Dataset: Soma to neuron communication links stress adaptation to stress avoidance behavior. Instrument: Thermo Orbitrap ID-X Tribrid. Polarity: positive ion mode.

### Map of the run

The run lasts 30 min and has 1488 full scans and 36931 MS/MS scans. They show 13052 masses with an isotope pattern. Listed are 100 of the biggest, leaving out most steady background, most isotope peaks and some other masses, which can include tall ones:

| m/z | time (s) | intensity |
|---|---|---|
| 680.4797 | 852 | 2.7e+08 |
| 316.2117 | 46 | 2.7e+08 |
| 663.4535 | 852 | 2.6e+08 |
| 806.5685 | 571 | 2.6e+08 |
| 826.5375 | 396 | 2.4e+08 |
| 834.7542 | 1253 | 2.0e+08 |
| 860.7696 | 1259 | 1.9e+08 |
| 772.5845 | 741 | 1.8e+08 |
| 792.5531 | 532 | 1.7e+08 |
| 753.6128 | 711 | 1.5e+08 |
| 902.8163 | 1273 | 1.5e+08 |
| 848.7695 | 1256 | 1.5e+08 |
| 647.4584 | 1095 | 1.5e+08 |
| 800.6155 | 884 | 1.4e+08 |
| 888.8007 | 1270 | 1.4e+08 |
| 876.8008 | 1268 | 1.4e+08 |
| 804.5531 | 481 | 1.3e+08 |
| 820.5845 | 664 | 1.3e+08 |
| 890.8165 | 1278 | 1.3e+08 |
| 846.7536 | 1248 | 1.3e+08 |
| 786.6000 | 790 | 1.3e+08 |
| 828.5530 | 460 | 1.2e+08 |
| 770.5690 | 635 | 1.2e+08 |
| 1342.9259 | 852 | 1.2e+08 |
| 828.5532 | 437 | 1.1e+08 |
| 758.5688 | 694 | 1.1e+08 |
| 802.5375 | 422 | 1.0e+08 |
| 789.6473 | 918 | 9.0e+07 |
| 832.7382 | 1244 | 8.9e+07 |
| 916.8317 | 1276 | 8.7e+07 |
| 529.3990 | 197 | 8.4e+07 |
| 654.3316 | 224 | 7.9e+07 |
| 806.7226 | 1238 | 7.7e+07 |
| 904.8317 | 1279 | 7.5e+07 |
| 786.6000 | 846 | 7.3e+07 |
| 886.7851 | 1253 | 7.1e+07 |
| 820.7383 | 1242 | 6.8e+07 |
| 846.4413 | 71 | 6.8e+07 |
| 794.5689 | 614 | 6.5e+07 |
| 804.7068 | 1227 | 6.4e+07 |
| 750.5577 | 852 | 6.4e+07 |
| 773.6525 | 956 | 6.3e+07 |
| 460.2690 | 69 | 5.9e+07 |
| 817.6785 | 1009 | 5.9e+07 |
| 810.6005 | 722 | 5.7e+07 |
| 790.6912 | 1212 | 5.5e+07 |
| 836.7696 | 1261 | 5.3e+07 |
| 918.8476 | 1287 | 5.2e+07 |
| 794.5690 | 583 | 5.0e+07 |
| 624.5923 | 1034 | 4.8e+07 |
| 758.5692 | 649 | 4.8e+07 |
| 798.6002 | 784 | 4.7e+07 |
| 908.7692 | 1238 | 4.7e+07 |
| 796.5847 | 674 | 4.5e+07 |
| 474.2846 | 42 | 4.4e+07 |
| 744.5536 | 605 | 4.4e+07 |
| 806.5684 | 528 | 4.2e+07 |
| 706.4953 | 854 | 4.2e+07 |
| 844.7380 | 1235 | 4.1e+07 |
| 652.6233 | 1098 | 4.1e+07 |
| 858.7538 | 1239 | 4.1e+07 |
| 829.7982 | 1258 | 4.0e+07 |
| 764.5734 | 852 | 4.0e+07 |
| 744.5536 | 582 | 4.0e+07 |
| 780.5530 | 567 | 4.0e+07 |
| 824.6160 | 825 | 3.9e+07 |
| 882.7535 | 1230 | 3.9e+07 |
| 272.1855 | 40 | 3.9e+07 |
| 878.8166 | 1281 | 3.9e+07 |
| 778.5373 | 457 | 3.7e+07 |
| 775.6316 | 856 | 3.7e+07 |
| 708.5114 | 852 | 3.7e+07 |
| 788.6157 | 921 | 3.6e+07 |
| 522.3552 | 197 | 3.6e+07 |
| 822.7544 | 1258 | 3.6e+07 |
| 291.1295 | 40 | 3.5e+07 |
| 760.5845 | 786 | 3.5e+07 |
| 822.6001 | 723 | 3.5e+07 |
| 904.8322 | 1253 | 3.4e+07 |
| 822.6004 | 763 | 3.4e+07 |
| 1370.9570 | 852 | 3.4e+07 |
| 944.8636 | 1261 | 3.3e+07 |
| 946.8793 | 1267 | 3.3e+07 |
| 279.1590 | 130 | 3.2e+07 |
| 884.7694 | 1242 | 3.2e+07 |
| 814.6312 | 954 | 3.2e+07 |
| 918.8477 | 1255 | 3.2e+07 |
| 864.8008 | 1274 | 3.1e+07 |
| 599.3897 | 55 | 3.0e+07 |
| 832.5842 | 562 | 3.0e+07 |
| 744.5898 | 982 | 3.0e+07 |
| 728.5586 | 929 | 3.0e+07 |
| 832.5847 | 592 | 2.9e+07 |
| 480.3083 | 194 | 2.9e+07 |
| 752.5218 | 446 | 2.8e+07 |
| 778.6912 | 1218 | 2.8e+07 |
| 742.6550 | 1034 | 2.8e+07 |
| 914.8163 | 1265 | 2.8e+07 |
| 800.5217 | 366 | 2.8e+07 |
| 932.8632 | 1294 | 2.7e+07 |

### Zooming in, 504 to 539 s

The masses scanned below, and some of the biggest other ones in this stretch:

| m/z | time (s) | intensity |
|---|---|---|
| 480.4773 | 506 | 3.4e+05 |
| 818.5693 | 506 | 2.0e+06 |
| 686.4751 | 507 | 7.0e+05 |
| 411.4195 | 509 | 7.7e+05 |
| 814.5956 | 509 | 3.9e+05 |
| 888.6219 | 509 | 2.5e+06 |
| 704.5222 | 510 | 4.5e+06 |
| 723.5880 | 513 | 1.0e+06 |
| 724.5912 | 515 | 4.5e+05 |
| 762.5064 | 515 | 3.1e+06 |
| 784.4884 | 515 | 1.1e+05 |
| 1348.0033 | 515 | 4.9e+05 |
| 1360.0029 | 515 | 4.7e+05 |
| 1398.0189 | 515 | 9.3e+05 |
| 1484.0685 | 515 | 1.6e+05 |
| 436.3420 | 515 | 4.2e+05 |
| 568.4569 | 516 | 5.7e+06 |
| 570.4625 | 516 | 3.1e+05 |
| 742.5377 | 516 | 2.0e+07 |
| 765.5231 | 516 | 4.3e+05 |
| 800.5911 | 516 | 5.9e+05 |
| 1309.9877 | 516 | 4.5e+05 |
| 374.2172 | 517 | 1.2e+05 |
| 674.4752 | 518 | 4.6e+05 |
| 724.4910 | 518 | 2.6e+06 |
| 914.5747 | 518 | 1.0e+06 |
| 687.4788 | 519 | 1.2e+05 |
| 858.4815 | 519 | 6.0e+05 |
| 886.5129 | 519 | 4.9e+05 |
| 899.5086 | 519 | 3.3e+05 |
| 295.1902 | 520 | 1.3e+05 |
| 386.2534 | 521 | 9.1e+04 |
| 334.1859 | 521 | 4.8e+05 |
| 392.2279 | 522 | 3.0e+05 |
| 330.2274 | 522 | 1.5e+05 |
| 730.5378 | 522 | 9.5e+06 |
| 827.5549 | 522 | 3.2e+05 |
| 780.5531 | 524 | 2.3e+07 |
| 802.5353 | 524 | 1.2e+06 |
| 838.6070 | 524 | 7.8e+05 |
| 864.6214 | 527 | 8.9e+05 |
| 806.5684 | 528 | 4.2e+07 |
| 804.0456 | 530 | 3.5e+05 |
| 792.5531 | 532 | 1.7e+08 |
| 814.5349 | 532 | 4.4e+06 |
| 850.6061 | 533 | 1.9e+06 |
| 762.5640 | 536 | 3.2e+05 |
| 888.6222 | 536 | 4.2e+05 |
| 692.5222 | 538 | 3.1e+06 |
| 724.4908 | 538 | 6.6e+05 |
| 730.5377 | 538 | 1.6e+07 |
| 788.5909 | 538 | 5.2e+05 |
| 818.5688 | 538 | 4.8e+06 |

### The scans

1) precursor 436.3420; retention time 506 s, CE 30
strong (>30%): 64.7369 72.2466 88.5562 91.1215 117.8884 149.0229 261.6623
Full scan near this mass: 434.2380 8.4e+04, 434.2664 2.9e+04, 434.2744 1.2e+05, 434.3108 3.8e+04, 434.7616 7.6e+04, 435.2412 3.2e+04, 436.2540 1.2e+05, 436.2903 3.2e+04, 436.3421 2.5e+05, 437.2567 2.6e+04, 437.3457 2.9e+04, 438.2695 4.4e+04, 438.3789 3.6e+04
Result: Ion formula probably C26H46NO4+. Much of the strong signal is not assigned to this ion.

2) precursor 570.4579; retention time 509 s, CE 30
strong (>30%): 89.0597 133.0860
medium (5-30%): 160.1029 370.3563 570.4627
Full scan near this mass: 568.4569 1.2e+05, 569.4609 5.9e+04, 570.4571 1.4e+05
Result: Ion C29H64NO9+, likely [M+NH4]+ of C29H60O9; structure open. Likely class: Organooxygen compounds. This scan alone may not settle the call.
Chance of each structure for C29H60O9 [M+NH4]+:
- CCCCCCCCCCCCCOCCOCCOCCOCCOCCOCCOCCOCCO (29%)
- CC(C)CCCCCCCCCCOCCOCCOCCOCCOCCOCCOCCOCCO (4%)
- CCCCCCCCCCCCOCC(C)OCCOCCOCCOCCOCCOCCOCCO (3%)
- something else (64%)
Annotated peaks:
- 570.4627 C29H64NO9+ (precursor)
- 133.0860 C6H13O3+
- 89.0597 C4H9O2+

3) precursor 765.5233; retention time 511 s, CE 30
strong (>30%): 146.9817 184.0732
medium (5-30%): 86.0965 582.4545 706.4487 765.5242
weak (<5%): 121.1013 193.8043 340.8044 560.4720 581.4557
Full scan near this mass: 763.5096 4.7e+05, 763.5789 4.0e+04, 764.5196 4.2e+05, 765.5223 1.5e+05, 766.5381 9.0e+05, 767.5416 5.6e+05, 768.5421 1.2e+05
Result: Composition C41H76NNaO8P+; not identified further. Likely class: Glycerophospholipids. What was isolated is the M+1 isotope of that ion.

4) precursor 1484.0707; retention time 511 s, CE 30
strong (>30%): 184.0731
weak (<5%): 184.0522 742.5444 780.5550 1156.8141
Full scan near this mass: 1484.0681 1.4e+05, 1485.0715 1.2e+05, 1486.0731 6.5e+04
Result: Ion formula probably C82H153N2O16P2+.
Annotated peaks:
- 184.0731 C5H15NO4P+

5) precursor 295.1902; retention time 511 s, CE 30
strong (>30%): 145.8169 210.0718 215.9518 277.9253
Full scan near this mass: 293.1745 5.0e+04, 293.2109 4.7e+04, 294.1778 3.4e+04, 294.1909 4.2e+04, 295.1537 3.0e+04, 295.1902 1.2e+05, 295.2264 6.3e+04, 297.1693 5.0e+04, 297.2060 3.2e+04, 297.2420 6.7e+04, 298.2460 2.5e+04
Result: Ion formula probably C17H27O4+. This scan alone may not settle the call. Much of the strong signal is not assigned to this ion.

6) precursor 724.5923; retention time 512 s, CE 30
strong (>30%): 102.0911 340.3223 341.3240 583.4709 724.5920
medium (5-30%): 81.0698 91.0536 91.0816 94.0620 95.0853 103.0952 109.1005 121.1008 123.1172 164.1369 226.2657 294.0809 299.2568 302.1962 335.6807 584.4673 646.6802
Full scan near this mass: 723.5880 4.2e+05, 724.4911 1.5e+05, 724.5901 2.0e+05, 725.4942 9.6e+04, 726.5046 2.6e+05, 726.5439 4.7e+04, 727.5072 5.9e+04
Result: Ion formula probably C42H79N2O7+. What was isolated is the M+1 isotope of that ion.

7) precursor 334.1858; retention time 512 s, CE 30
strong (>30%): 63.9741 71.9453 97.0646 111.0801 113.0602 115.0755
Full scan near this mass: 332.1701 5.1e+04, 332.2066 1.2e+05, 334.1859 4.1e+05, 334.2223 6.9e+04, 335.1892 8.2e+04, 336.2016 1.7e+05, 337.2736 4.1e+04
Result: Ion formula probably C15H28NO7+. This scan alone may not settle the call.
Annotated peaks:
- 115.0755 C6H11O2+
- 113.0602 C6H9O2+
- 111.0801 C7H11O+
- 97.0646 C6H9O+

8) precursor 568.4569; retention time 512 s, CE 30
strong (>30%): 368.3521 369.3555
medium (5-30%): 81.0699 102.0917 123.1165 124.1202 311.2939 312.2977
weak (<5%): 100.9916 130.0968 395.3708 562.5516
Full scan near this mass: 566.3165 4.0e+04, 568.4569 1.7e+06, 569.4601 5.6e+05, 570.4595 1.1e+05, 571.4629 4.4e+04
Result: Ion formula probably C33H62NO6+. This scan alone may not settle the call.

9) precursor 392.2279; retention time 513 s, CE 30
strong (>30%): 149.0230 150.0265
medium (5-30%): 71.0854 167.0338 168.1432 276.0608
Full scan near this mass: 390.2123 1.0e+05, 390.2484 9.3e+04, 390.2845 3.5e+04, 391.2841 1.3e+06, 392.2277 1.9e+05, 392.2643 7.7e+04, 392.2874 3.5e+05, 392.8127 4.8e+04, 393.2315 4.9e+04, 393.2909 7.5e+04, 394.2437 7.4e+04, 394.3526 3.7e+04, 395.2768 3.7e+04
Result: Ion formula probably C18H34NO8+. This ion alone may not settle the call. The spectrum may be mixed.
Annotated peaks:
- 167.0338 C8H7O4+
- 149.0230 C8H5O3+
- 71.0854 C5H11+

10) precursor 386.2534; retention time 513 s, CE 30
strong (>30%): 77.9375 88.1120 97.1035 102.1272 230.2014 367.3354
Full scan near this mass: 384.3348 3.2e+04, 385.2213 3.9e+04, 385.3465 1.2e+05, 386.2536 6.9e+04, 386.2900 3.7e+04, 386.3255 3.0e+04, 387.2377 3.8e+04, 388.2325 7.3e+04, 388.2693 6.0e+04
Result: Ion formula probably C20H36NO6+. This scan alone may not settle the call.

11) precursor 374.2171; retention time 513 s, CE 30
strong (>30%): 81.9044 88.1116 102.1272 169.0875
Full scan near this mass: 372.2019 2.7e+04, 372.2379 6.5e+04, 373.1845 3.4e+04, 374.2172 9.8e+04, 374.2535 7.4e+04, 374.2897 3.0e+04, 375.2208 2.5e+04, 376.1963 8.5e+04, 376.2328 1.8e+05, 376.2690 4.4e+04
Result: Ion formula probably C18H32NO7+. This scan alone may not settle the call. The spectrum may be mixed.
Annotated peaks:
- 169.0875 C12H11N+•
- 102.1272 C6H16N+
- 88.1116 C5H14N+

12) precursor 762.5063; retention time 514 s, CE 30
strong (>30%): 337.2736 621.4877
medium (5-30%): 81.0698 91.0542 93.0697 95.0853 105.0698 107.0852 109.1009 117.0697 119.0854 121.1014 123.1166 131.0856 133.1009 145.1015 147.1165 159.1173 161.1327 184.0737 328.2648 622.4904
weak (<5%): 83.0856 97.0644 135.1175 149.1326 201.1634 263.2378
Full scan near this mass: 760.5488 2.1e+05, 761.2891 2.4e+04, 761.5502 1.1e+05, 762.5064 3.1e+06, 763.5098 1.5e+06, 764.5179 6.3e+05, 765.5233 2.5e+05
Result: Composition C43H73NO8P+; not identified further. Likely class: Glycerophospholipids.
Annotated peaks:
- 621.4877 C41H65O4+
- 337.2736 C21H37O3+
- 201.1634 C15H21+
- 184.0737 C5H15NO4P+
- 161.1327 C12H17+
- 159.1173 C12H15+
- 147.1165 C11H15+
- 145.1015 C11H13+
- 135.1175 C10H15+
- 133.1009 C10H13+
- 131.0856 C10H11+
- 123.1166 C9H15+
- 121.1014 C9H13+
- 119.0854 C9H11+
- 117.0697 C9H9+
- 109.1009 C8H13+
- 107.0852 C8H11+
- 105.0698 C8H9+
- 95.0853 C7H11+
- 93.0697 C7H9+
- 91.0542 C7H7+
- 83.0856 C6H11+
- 81.0698 C6H9+

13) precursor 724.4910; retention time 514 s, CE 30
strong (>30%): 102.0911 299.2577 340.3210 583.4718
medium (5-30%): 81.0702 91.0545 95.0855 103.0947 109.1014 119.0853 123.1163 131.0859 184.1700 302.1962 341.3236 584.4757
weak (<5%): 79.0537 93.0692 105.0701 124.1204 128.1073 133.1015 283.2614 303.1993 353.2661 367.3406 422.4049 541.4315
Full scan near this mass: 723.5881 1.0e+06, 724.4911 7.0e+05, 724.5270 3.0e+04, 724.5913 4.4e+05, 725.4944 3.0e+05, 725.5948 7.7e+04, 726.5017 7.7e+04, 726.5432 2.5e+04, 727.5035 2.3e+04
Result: [M+H]+ of PE 35:5, C40H70NO8P (rule-based lipid annotation). Sum composition; the individual chains are not resolved.
Annotated peaks:
- 583.4718 C38H63O4+
- 340.3210 C21H42NO2+
- 302.1962 C15H28NO5+
- 299.2577 C18H35O3+
- 184.1700 C11H22NO+
- 133.1015 C10H13+
- 131.0859 C10H11+
- 128.1073 C7H14NO+
- 123.1163 C9H15+
- 119.0853 C9H11+
- 109.1014 C8H13+
- 102.0911 C5H12NO+
- 95.0855 C7H11+
- 91.0545 C7H7+
- 81.0702 C6H9+

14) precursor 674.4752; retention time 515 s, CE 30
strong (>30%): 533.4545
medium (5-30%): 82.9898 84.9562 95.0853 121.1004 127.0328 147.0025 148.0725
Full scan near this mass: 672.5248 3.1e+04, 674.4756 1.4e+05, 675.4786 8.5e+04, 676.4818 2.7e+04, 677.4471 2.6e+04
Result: PE 31:2, C36H68NO8P, [M+H]+; phosphatidylethanolamine by its class-specific fragments. Sum composition; the individual chains are not resolved.
Annotated peaks:
- 533.4545 C34H61O4+
- 121.1004 C9H13+
- 95.0853 C7H11+
- 82.9898 H4O3P+

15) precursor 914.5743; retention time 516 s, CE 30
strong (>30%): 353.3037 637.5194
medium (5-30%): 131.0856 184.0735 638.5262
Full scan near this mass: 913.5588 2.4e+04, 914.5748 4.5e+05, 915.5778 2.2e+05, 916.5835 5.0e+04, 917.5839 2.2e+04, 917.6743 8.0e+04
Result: PI 39:6, C48H81O13P, [M+NH4]+; phosphatidylinositol by its class-specific fragments.
Annotated peaks:
- 638.5262 C38H73NO4P+
- 637.5194 C42H69O4+
- 353.3037 C22H41O3+
- 131.0856 C10H11+

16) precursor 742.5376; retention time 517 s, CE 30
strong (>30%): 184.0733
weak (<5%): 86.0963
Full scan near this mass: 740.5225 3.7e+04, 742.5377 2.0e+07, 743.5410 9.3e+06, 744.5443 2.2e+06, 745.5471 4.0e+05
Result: Ion C41H77NO8P+, likely [M+H]+ of C41H76NO8P; structure open. Likely class: Glycerophospholipids.
Annotated peaks:
- 184.0733 C5H15NO4P+

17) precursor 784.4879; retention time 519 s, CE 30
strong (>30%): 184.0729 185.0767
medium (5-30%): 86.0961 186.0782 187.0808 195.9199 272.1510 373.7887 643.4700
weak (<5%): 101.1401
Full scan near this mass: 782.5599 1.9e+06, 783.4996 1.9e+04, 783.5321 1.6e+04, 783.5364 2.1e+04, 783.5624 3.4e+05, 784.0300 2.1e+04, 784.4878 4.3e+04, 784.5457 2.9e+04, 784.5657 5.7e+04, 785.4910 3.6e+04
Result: Composition C43H72NNaO8P+; not identified further. Likely class: Glycerophospholipids. This ion alone may not settle the call.
Annotated peaks:
- 86.0961 C5H12N+

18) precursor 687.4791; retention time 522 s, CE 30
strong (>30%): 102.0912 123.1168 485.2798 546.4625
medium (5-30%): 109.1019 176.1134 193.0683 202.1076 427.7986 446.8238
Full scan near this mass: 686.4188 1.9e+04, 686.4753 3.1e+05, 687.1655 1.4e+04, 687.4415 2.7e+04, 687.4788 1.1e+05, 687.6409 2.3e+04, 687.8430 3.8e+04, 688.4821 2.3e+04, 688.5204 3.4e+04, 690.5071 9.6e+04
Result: [M+H]+ of PE 32:3, C37H68NO8P. What was isolated is the M+1 isotope of that ion.

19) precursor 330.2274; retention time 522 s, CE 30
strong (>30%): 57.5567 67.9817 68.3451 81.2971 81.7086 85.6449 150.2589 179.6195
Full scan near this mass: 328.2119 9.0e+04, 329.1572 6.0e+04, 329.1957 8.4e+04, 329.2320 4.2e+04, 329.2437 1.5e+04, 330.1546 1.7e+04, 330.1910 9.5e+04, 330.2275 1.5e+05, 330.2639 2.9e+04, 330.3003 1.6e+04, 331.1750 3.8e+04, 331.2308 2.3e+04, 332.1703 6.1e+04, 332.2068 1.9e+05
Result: Ion formula probably C17H32NO5+. This scan alone may not settle the call. Much of the strong signal is not assigned to this ion. The spectrum may be mixed.

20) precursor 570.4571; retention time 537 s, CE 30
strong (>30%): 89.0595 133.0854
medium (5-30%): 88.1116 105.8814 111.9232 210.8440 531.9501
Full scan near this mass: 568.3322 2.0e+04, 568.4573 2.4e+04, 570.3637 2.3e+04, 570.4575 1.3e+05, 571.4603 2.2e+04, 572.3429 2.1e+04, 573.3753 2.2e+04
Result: Composition C29H64NO9+; not identified further. Likely class: Organooxygen compounds. This scan alone may not settle the call.
Annotated peaks:
- 133.0854 C6H13O3+
- 89.0595 C4H9O2+

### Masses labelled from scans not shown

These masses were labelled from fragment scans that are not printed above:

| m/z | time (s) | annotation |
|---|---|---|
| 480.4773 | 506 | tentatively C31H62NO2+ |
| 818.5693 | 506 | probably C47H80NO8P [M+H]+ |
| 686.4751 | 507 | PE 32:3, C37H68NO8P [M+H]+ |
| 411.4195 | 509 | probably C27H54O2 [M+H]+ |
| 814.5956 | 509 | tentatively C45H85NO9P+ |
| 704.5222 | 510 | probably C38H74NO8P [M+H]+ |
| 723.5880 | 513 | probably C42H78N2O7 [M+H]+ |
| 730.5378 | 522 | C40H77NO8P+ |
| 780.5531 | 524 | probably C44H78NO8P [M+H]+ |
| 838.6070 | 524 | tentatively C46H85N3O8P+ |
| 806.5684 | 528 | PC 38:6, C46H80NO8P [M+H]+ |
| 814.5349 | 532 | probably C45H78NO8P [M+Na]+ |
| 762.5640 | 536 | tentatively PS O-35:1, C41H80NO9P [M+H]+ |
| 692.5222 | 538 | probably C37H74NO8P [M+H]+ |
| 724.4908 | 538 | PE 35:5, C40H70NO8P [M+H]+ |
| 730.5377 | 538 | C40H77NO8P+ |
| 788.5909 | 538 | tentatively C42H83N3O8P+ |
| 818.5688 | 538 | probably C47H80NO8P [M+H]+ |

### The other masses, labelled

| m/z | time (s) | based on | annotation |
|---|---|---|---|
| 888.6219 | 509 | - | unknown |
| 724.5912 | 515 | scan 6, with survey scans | probably an isotope peak of 723.5880 |
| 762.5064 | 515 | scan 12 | C43H73NO8P+ |
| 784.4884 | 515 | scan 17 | probably C43H72NNaO8P+ |
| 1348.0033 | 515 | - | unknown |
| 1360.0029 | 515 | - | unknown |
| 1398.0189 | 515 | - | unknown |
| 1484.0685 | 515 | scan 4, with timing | probably [2M+H]+ of the molecule that gives 742.5377 (C41H76NO8P) |
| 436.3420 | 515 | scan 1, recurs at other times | tentatively C26H46NO4+ (the spectrum may be mixed) (perhaps background, or a peak's tail) |
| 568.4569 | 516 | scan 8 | tentatively C33H62NO6+ |
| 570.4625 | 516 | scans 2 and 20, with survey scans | probably an isotope peak of 568.4569, and not the ion that its scan alone suggests |
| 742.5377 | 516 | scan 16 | probably C41H76NO8P [M+H]+ |
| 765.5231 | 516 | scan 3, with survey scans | probably an isotope peak of 764.5193 |
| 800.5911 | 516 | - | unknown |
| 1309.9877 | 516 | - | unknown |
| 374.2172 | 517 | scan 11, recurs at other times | tentatively C18H32NO7+ (the spectrum may be mixed) (perhaps background, or a peak's tail) |
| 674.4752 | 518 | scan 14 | PE 31:2, C36H68NO8P [M+H]+ |
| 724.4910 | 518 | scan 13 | PE 35:5, C40H70NO8P [M+H]+ |
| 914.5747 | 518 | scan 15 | PI 39:6, C48H81O13P [M+NH4]+ |
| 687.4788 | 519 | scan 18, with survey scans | probably an isotope peak of 686.4753 |
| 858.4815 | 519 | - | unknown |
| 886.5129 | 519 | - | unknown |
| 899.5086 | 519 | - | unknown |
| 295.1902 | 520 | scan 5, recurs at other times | tentatively C17H27O4+ (the spectrum may be mixed) (perhaps background, or a peak's tail) |
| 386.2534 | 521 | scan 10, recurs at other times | tentatively C20H36NO6+ (perhaps background, or a peak's tail) |
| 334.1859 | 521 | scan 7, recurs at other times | tentatively C15H28NO7+ (perhaps background, or a peak's tail) |
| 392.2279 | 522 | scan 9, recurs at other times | tentatively C18H34NO8+ (the spectrum may be mixed) (perhaps background, or a peak's tail) |
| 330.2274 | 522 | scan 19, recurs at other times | tentatively C17H32NO5+ (the spectrum may be mixed) (perhaps background, or a peak's tail) |
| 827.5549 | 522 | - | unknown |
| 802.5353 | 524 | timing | probably [M+Na]+ of the molecule that gives 780.5531 (C44H78NO8P) |
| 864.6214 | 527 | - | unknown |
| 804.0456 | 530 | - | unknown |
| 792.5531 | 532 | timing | probably [M+H]+ of the molecule that gives 814.5349 (C45H78NO8P) |
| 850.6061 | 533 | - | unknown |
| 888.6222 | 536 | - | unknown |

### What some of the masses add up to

- At 516 s, 2 masses probably come from one molecule, C41H76NO8P: 742.5377 [M+H]+ and 1484.0685 [2M+H]+.
- At 524 s, 2 masses probably come from one molecule, C44H78NO8P: 780.5531 [M+H]+ and 802.5353 [M+Na]+.
- At 532 s, 2 masses probably come from one molecule, C45H78NO8P: 814.5349 [M+Na]+ and 792.5531 [M+H]+.